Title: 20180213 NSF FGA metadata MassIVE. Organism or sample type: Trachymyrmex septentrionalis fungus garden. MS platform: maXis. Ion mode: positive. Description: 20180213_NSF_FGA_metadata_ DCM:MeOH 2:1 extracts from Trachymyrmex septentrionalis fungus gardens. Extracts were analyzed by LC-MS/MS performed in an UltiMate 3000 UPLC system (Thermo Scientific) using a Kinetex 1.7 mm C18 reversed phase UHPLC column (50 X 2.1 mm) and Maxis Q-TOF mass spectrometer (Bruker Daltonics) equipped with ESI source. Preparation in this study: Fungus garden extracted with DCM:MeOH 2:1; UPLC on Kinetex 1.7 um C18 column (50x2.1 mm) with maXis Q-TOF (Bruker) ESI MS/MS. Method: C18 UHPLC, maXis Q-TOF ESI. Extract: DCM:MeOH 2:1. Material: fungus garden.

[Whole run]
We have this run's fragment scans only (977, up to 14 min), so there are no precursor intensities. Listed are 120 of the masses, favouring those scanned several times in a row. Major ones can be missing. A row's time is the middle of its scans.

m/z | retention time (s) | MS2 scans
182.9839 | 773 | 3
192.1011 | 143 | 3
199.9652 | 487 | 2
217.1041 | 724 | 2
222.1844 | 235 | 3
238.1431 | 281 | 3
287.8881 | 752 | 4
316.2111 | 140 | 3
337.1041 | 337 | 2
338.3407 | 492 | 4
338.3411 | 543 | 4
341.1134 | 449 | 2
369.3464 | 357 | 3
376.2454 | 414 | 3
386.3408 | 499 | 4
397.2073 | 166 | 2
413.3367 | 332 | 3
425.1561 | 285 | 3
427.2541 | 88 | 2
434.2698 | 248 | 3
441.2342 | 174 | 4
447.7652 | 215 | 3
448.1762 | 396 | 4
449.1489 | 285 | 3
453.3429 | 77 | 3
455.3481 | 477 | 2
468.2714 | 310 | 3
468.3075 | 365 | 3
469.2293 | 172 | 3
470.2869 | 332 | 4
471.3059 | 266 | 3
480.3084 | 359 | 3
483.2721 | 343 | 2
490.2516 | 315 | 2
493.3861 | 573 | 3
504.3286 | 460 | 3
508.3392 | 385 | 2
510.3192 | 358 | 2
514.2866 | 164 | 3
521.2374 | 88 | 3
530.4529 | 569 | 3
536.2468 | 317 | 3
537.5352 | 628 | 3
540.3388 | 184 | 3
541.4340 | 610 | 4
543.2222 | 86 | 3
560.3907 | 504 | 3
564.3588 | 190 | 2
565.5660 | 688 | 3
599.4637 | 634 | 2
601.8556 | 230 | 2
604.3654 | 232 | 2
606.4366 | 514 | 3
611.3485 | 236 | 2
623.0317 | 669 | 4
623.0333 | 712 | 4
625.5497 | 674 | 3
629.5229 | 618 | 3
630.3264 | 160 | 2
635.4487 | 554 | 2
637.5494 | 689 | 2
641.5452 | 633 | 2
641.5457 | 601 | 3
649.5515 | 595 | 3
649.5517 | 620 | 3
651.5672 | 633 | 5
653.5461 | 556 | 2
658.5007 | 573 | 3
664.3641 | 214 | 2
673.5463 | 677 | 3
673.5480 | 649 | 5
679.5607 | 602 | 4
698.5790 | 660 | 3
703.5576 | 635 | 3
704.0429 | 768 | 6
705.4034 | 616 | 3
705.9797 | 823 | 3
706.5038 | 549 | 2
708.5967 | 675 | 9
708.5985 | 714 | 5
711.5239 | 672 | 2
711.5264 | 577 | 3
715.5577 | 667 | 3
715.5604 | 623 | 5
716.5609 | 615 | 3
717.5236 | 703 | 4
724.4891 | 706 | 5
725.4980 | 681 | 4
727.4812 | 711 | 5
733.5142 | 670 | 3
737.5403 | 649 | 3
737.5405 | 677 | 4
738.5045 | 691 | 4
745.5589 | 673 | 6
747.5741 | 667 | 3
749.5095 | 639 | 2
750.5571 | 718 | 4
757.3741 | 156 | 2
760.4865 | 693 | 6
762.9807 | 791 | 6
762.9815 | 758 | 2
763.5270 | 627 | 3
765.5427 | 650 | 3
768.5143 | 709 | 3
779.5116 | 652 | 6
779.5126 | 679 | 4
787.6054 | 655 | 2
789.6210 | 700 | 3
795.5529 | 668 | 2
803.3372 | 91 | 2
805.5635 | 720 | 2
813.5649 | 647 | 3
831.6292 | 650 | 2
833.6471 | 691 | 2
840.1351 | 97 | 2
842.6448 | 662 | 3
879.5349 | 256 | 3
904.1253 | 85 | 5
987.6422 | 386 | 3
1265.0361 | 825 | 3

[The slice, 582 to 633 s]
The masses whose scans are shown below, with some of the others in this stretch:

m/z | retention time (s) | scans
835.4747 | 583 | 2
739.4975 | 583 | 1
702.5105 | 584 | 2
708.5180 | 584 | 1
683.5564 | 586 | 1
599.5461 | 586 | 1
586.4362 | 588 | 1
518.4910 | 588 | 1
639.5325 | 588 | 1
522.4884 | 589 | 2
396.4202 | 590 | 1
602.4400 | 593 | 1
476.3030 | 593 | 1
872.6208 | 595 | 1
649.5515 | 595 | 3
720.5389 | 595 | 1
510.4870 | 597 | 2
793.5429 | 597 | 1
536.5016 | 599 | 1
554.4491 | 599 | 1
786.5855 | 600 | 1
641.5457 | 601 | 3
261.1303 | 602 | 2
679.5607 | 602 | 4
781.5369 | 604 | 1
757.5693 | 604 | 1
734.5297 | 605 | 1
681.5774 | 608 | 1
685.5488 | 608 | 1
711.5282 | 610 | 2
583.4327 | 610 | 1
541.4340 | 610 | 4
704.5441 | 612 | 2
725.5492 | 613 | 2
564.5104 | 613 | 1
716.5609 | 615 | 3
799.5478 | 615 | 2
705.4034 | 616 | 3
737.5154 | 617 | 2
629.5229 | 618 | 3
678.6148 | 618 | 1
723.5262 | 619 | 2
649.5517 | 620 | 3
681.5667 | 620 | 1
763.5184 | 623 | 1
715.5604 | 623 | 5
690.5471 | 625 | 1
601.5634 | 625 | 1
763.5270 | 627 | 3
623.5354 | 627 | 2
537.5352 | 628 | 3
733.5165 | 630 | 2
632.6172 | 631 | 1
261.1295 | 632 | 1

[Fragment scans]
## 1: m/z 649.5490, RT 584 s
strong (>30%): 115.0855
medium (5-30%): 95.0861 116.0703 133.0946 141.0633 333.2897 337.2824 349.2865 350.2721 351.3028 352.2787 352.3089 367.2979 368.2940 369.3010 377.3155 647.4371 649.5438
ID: Tentative composition C39H73N2O5+.
Peak assignments:
649.5438: C39H73N2O5+ (precursor)
377.3155: C23H41N2O2+
369.3010: C22H41O4+
337.2824: C20H37N2O2+
333.2897: C21H37N2O+
116.0703: C5H10NO2+
115.0855: C5H11N2O+
95.0861: C7H11+

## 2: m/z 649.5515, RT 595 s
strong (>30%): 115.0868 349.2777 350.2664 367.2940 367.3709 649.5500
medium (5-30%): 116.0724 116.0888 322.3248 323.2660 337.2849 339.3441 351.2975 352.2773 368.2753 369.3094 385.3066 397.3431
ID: Tentative composition C39H73N2O5+.
Peak assignments:
649.5500: C39H73N2O5+ (precursor)
397.3431: C23H45N2O3+
385.3066: C21H41N2O4+
369.3094: C21H41N2O3+
367.2940: C21H39N2O3+
351.2975: C21H39N2O2+
350.2664: C21H36NO3+
337.2849: C20H37N2O2+
323.2660: C19H35N2O2+
115.0868: C5H11N2O+
Ranked candidates for C39H72N2O5 [M+H]+:
CCCCCCC=CCCCCCCCCC(O)C(=O)OC(CCCCCCCCCCCCC)CC(=O)NC1CCCNC1=O: 10%
CCCCCC=CCC=CCCCCCCCC(=O)OC(CCCCCCCC)CCCCCCC(=O)NC(CCCN)C(=O)O: 7%
none of these: 83%

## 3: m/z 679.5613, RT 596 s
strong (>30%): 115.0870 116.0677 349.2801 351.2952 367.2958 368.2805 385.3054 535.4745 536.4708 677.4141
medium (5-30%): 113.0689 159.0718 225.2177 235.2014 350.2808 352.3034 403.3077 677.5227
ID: Fragments with one fitting formula: 115.0870 C5H11N2O+. No confident formula. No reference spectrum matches.

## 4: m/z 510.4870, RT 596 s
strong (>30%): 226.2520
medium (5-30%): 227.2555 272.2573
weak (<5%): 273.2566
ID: Likely 2-(hexadecanoylamino)hexadecanoic acid, CCCCCCCCCCCCCCCC(=O)NC(CCCCCCCCCCCCCC)C(=O)O or a close isomer (C32H63NO3, [M+H]+).
Peak assignments:
273.2566: C20H33+
272.2573: C16H34NO2+
226.2520: C15H32N+

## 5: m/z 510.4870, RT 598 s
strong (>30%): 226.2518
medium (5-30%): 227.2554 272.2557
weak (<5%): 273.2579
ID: Likely 2-(hexadecanoylamino)hexadecanoic acid, CCCCCCCCCCCCCCCC(=O)NC(CCCCCCCCCCCCCC)C(=O)O or a close isomer (C32H63NO3, [M+H]+). Class: Carboxylic acids and derivatives.
Peak assignments:
272.2557: C16H34NO2+
226.2518: C15H32N+

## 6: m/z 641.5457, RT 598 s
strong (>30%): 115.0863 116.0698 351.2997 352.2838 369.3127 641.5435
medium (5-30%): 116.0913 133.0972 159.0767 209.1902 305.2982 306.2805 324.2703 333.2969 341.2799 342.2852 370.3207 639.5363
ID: Likely formula C37H72N2O6 ([M+H]+, ion C37H73N2O6+).
Peak assignments:
641.5435: C37H73N2O6+ (precursor)
369.3127: C21H41N2O3+
352.2838: C21H38NO3+
351.2997: C21H39N2O2+
341.2799: C19H37N2O3+
333.2969: C19H41O4+
324.2703: C23H34N+
306.2805: C20H36NO+
209.1902: C14H25O+
159.0767: C6H11N2O3+
133.0972: C5H13N2O2+
116.0698: C5H10NO2+
115.0863: C5H11N2O+
Ranked candidates for C37H72N2O6 [M+H]+:
CCCCCCCCCCCCCC(O)CC(=O)OC(CCCCCCCCCCCCC)CC(=O)NC(CCCN)C(=O)O (in silico): 9%
CC(C)CCCCCCCCCCC(O)CC(=O)OC(CCCCCCCCCCC(C)C)CC(=O)NC(CCCN)C(=O)O (in silico): 4%
none of these: 87%

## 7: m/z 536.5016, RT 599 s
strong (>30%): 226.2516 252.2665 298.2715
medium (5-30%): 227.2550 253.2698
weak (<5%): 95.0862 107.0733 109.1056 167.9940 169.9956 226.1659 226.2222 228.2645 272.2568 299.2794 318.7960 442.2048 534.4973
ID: The ion is C34H66NO3+.
Peak assignments:
298.2715: C18H36NO2+
252.2665: C17H34N+
226.2516: C15H32N+
Ranked candidates for C34H65NO3 [M+H]+:
2-(hexadecanoylamino)octadec-4-enoic acid, CCCCCCCCCCCCCC=CCC(NC(=O)CCCCCCCCCCCCCCC)C(=O)O: 28%
N-[(1E,3E)-1,2-dihydroxyoctadeca-1,3-dienyl]hexadecanamide, CCCCCCCCCCCCCCC=CC(O)=C(O)NC(=O)CCCCCCCCCCCCCCC: 4%
CCCCCCCCC=CCCCCCCCC(=O)NC(CCCCCCCCCCCCCC)C(=O)O (in silico): 3%
none of these: 65%

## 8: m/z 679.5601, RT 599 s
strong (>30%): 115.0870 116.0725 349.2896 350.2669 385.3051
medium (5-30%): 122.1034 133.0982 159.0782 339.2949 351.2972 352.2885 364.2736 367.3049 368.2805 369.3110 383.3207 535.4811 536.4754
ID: Fragments with one fitting formula: 115.0870 C5H11N2O+. No confident formula. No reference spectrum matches.

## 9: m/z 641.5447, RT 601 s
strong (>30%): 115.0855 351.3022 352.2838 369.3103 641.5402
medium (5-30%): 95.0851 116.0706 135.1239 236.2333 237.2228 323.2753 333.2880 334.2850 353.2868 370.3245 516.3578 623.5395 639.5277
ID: Likely formula C37H72N2O6 ([M+H]+, ion C37H73N2O6+).
Peak assignments:
641.5402: C37H73N2O6+ (precursor)
623.5395: C37H71N2O5+
369.3103: C21H41N2O3+
352.2838: C21H38NO3+
333.2880: C21H37N2O+
323.2753: C24H35+
116.0706: C5H10NO2+
115.0855: C5H11N2O+
95.0851: C7H11+
Ranked candidates for C37H72N2O6 [M+H]+:
CCCCCCCCCCCCCC(O)CC(=O)OC(CCCCCCCCCCCCC)CC(=O)NC(CCCN)C(=O)O (in silico): 12%
CC(C)CCCCCCCCCCC(O)CC(=O)OC(CCCCCCCCCCC(C)C)CC(=O)NC(CCCN)C(=O)O (in silico): 5%
none of these: 83%

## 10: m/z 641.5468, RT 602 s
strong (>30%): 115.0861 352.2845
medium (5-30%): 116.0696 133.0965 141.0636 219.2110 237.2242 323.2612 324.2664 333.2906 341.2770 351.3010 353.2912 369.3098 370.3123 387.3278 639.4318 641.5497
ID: Likely formula C37H72N2O6 ([M+H]+, ion C37H73N2O6+).
Peak assignments:
641.5497: C37H73N2O6+ (precursor)
369.3098: C21H41N2O3+
352.2845: C21H38NO3+
341.2770: C19H37N2O3+
333.2906: C21H37N2O+
324.2664: C23H34N+
219.2110: C16H27+
133.0965: C5H13N2O2+
116.0696: C5H10NO2+
115.0861: C5H11N2O+
Ranked candidates for C37H72N2O6 [M+H]+:
CCCCCCCCCCCCCC(O)CC(=O)OC(CCCCCCCCCCCCC)CC(=O)NC(CCCN)C(=O)O (in silico): 9%
CC(C)CCCCCCCCCCC(O)CC(=O)OC(CCCCCCCCCCC(C)C)CC(=O)NC(CCCN)C(=O)O (in silico): 4%
none of these: 87%

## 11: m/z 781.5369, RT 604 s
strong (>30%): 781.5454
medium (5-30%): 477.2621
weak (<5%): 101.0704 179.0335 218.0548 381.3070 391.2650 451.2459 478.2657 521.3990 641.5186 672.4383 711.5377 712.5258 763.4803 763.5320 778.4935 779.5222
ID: Fragments with one fitting formula: 101.0704 C4H9N2O+. No confident formula. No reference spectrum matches.

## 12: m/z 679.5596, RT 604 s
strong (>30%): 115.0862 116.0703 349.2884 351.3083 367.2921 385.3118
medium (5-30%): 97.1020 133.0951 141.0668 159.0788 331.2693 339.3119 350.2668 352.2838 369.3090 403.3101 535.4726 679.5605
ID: Fragments with one fitting formula: 116.0703 C5H10NO2+, 115.0862 C5H11N2O+, 97.1020 C7H13+. No confident formula. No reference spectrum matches.

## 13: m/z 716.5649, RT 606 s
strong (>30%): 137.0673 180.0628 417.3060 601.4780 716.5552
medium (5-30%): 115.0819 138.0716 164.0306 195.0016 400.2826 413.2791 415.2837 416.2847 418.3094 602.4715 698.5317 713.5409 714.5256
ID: No confident formula. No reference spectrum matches.

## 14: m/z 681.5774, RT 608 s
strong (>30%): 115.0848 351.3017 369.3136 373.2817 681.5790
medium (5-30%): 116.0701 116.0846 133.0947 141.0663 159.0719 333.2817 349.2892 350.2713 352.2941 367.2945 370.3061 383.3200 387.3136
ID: Likely formula C40H76N2O6 ([M+H]+, ion C40H77N2O6+). Class: Carboxylic acids and derivatives.
Peak assignments:
681.5790: C40H77N2O6+ (precursor)
369.3136: C26H41O+
367.2945: C21H39N2O3+
349.2892: C26H37+
141.0663: C6H9N2O2+
116.0701: C5H10NO2+
Ranked candidates for C40H76N2O6 [M+H]+:
CCCCCCCCCCCCCC(CC(=O)NC(CCCN)C(=O)O)OC(=O)C(O)CCCCCCCCC1CC1CCCCCC: 37%
CCCCCCCCCCCCCC(CC(=O)NC(CCCN)C(=O)O)OC(=O)CC(O)CCCCCCCC1CC1CCCCCC: 32%
none of these: 31%

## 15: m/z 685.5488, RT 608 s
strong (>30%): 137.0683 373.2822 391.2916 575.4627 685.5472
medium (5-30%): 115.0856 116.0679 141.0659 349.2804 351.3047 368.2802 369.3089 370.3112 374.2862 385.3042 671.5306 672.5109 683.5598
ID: Tentative composition C40H74N2NaO5+.
Peak assignments:
685.5472: C40H74N2NaO5+ (precursor)
671.5306: C39H72N2NaO5+
370.3112: C25H40NO+
368.2802: C21H38NO4+
351.3047: C26H39+
349.2804: C19H38N2NaO2+
137.0683: C5H10N2NaO+
115.0856: C5H11N2O+
Ranked candidates for C40H74N2O5 [M+Na]+:
Cepaciamide A, CCCCCCCCCCCCCC(CC(=O)NC1CCCNC1=O)OC(=O)C(O)CCC1CC1CCCCCCCCCCCC: 20%
CCCCCCCCCCCCCC(CC(=O)NC1CCCNC1=O)OC(=O)C(O)CCCCCCCCC1CC1CCCCCC: 7%
none of these: 73%

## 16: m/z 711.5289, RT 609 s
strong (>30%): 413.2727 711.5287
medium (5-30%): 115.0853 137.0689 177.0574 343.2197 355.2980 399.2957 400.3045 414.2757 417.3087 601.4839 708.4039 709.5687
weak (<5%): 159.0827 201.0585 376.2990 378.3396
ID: Fragments with one fitting formula: 115.0853 C5H11N2O+. No confident formula. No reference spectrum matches.

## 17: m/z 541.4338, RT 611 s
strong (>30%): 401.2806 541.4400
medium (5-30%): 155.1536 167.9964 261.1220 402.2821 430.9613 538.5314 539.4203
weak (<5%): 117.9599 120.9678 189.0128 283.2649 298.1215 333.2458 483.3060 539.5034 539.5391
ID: Fragments with one fitting formula: 155.1536 C9H19N2+. No confident formula. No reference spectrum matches.

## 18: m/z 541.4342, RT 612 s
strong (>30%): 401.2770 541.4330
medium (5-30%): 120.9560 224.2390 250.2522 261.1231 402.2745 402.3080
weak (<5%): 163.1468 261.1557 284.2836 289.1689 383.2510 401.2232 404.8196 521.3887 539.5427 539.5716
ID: Tentative composition C30H63NaO4P+.
Peak assignments:
541.4330: C30H63NaO4P+ (precursor)
401.2770: C20H43NaO4P+
163.1468: C12H19+
Ranked candidates for C30H63O4P [M+Na]+:
tris-decyl phosphate, CCCCCCCCCCOP(=O)(OCCCCCCCCCC)OCCCCCCCCCC: 35%
none of these: 65%

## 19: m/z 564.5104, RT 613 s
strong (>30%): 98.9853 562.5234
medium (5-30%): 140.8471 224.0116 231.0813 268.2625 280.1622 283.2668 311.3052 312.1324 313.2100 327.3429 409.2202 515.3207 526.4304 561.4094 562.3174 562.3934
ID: Tentative composition C32H71NO4P+.

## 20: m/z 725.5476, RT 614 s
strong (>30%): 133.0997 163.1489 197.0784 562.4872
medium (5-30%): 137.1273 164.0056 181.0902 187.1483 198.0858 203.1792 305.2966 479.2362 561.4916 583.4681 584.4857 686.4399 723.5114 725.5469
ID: Fragments with one fitting formula: 163.1489 C12H19+. No confident formula. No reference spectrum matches.

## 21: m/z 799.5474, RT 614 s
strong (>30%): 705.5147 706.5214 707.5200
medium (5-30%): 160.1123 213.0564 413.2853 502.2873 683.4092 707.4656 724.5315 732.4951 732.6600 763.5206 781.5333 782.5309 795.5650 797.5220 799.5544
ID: Mass differences fit H2O to 781.5333. Fragments with one fitting formula: 160.1123 C11H14N+. No confident formula. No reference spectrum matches.

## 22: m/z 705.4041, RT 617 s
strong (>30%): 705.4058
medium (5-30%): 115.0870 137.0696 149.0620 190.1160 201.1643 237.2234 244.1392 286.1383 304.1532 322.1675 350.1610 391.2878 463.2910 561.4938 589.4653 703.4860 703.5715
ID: Fragments with one fitting formula: 115.0870 C5H11N2O+. No confident formula. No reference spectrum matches.

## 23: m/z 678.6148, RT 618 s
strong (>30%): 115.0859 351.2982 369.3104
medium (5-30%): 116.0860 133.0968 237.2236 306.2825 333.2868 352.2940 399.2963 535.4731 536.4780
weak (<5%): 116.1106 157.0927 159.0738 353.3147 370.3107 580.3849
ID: Fragments with one fitting formula: 115.0859 C5H11N2O+. Formula candidates: C41H80N3O4+ 0.34. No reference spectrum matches.

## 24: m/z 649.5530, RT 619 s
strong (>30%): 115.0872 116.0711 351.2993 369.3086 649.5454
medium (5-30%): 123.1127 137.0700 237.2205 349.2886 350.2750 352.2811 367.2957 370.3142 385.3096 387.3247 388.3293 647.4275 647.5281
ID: Fragments with one fitting formula: 116.0711 C5H10NO2+, 115.0872 C5H11N2O+. No confident formula. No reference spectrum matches.

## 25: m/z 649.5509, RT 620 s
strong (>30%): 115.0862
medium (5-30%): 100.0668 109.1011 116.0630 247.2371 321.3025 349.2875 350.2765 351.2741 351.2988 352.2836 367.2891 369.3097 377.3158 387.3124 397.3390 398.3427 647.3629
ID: Tentative composition C39H73N2O5+.
Peak assignments:
397.3390: C23H45N2O3+
377.3158: C23H41N2O2+
369.3097: C21H41N2O3+
352.2836: C21H38NO3+
351.2988: C21H39N2O2+
349.2875: C26H37+
247.2371: C13H31N2O2+
115.0862: C5H11N2O+
109.1011: C8H13+
Ranked candidates for C39H72N2O5 [M+H]+:
CCCCCCC=CCCCCCCCCC(O)C(=O)OC(CCCCCCCCCCCCC)CC(=O)NC1CCCNC1=O: 19%
CCCCCC=CCC=CCCCCCCCC(=O)OC(CCCCCCCC)CCCCCCC(=O)NC(CCCN)C(=O)O: 12%
CCCC=CCC=CCCCCCCCC(=O)OC(CCCCCCCCC)CCCCCCCC(=O)NC(CCCN)C(=O)O: 4%
none of these: 65%

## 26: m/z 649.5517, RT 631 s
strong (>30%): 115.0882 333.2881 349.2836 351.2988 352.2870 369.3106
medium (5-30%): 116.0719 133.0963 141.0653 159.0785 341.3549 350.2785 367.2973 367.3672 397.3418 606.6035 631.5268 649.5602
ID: Tentative composition C39H73N2O5+.
Peak assignments:
397.3418: C23H45N2O3+
369.3106: C21H41N2O3+
367.3672: C23H47N2O+
367.2973: C21H39N2O3+
351.2988: C21H39N2O2+
349.2836: C21H37N2O2+
333.2881: C21H37N2O+
141.0653: C6H9N2O2+
133.0963: C5H13N2O2+
Ranked candidates for C39H72N2O5 [M+H]+:
CCCCCC=CCC=CCCCCCCCC(=O)OC(CCCCCCCC)CCCCCCC(=O)NC(CCCN)C(=O)O: 14%
none of these: 86%

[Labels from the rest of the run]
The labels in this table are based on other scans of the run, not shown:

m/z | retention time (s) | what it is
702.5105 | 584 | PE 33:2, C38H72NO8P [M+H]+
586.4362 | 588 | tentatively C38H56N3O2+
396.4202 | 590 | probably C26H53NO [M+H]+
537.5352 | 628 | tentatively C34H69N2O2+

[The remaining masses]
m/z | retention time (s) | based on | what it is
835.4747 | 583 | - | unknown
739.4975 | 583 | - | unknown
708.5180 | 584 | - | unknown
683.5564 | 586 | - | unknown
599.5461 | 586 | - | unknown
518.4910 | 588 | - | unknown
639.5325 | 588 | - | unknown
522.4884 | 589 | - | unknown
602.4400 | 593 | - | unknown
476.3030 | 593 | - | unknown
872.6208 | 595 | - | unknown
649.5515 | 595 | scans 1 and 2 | tentatively C39H73N2O5+
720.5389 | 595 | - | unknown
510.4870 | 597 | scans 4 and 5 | likely 2-(hexadecanoylamino)hexadecanoic acid or an isomer, C32H63NO3 [M+H]+
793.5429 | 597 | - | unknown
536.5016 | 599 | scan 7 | C34H66NO3+
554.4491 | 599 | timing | probably [M+2Na-H]+ of the molecule that gives 510.4870 (likely 2-(hexadecanoylamino)hexadecanoic acid or an isomer)
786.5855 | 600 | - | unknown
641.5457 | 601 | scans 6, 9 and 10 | probably C37H72N2O6 [M+H]+
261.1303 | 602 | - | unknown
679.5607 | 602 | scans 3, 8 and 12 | unknown
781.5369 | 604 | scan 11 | unknown
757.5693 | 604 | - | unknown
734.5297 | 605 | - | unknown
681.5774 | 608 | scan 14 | probably C40H76N2O6 [M+H]+
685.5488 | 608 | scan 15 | tentatively C40H74N2NaO5+
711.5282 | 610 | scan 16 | unknown
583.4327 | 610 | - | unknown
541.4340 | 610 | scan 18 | tentatively C30H63NaO4P+
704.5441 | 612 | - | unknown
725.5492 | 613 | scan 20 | unknown
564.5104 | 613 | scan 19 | tentatively C32H71NO4P+
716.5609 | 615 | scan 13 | unknown
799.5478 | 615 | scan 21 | unknown
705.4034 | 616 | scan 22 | unknown
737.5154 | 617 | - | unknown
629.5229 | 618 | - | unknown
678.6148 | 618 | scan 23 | unknown
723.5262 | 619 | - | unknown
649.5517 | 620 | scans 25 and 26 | tentatively C39H73N2O5+
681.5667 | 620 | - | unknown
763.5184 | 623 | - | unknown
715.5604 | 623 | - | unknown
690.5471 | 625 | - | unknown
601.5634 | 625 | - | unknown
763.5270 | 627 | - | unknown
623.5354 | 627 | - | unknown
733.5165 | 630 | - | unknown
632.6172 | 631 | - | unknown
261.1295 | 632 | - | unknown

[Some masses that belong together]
- At 597 s, 2 masses probably come from one molecule, likely 2-(hexadecanoylamino)hexadecanoic acid or an isomer (C32H63NO3): 510.4870 [M+H]+ and 554.4491 [M+2Na-H]+.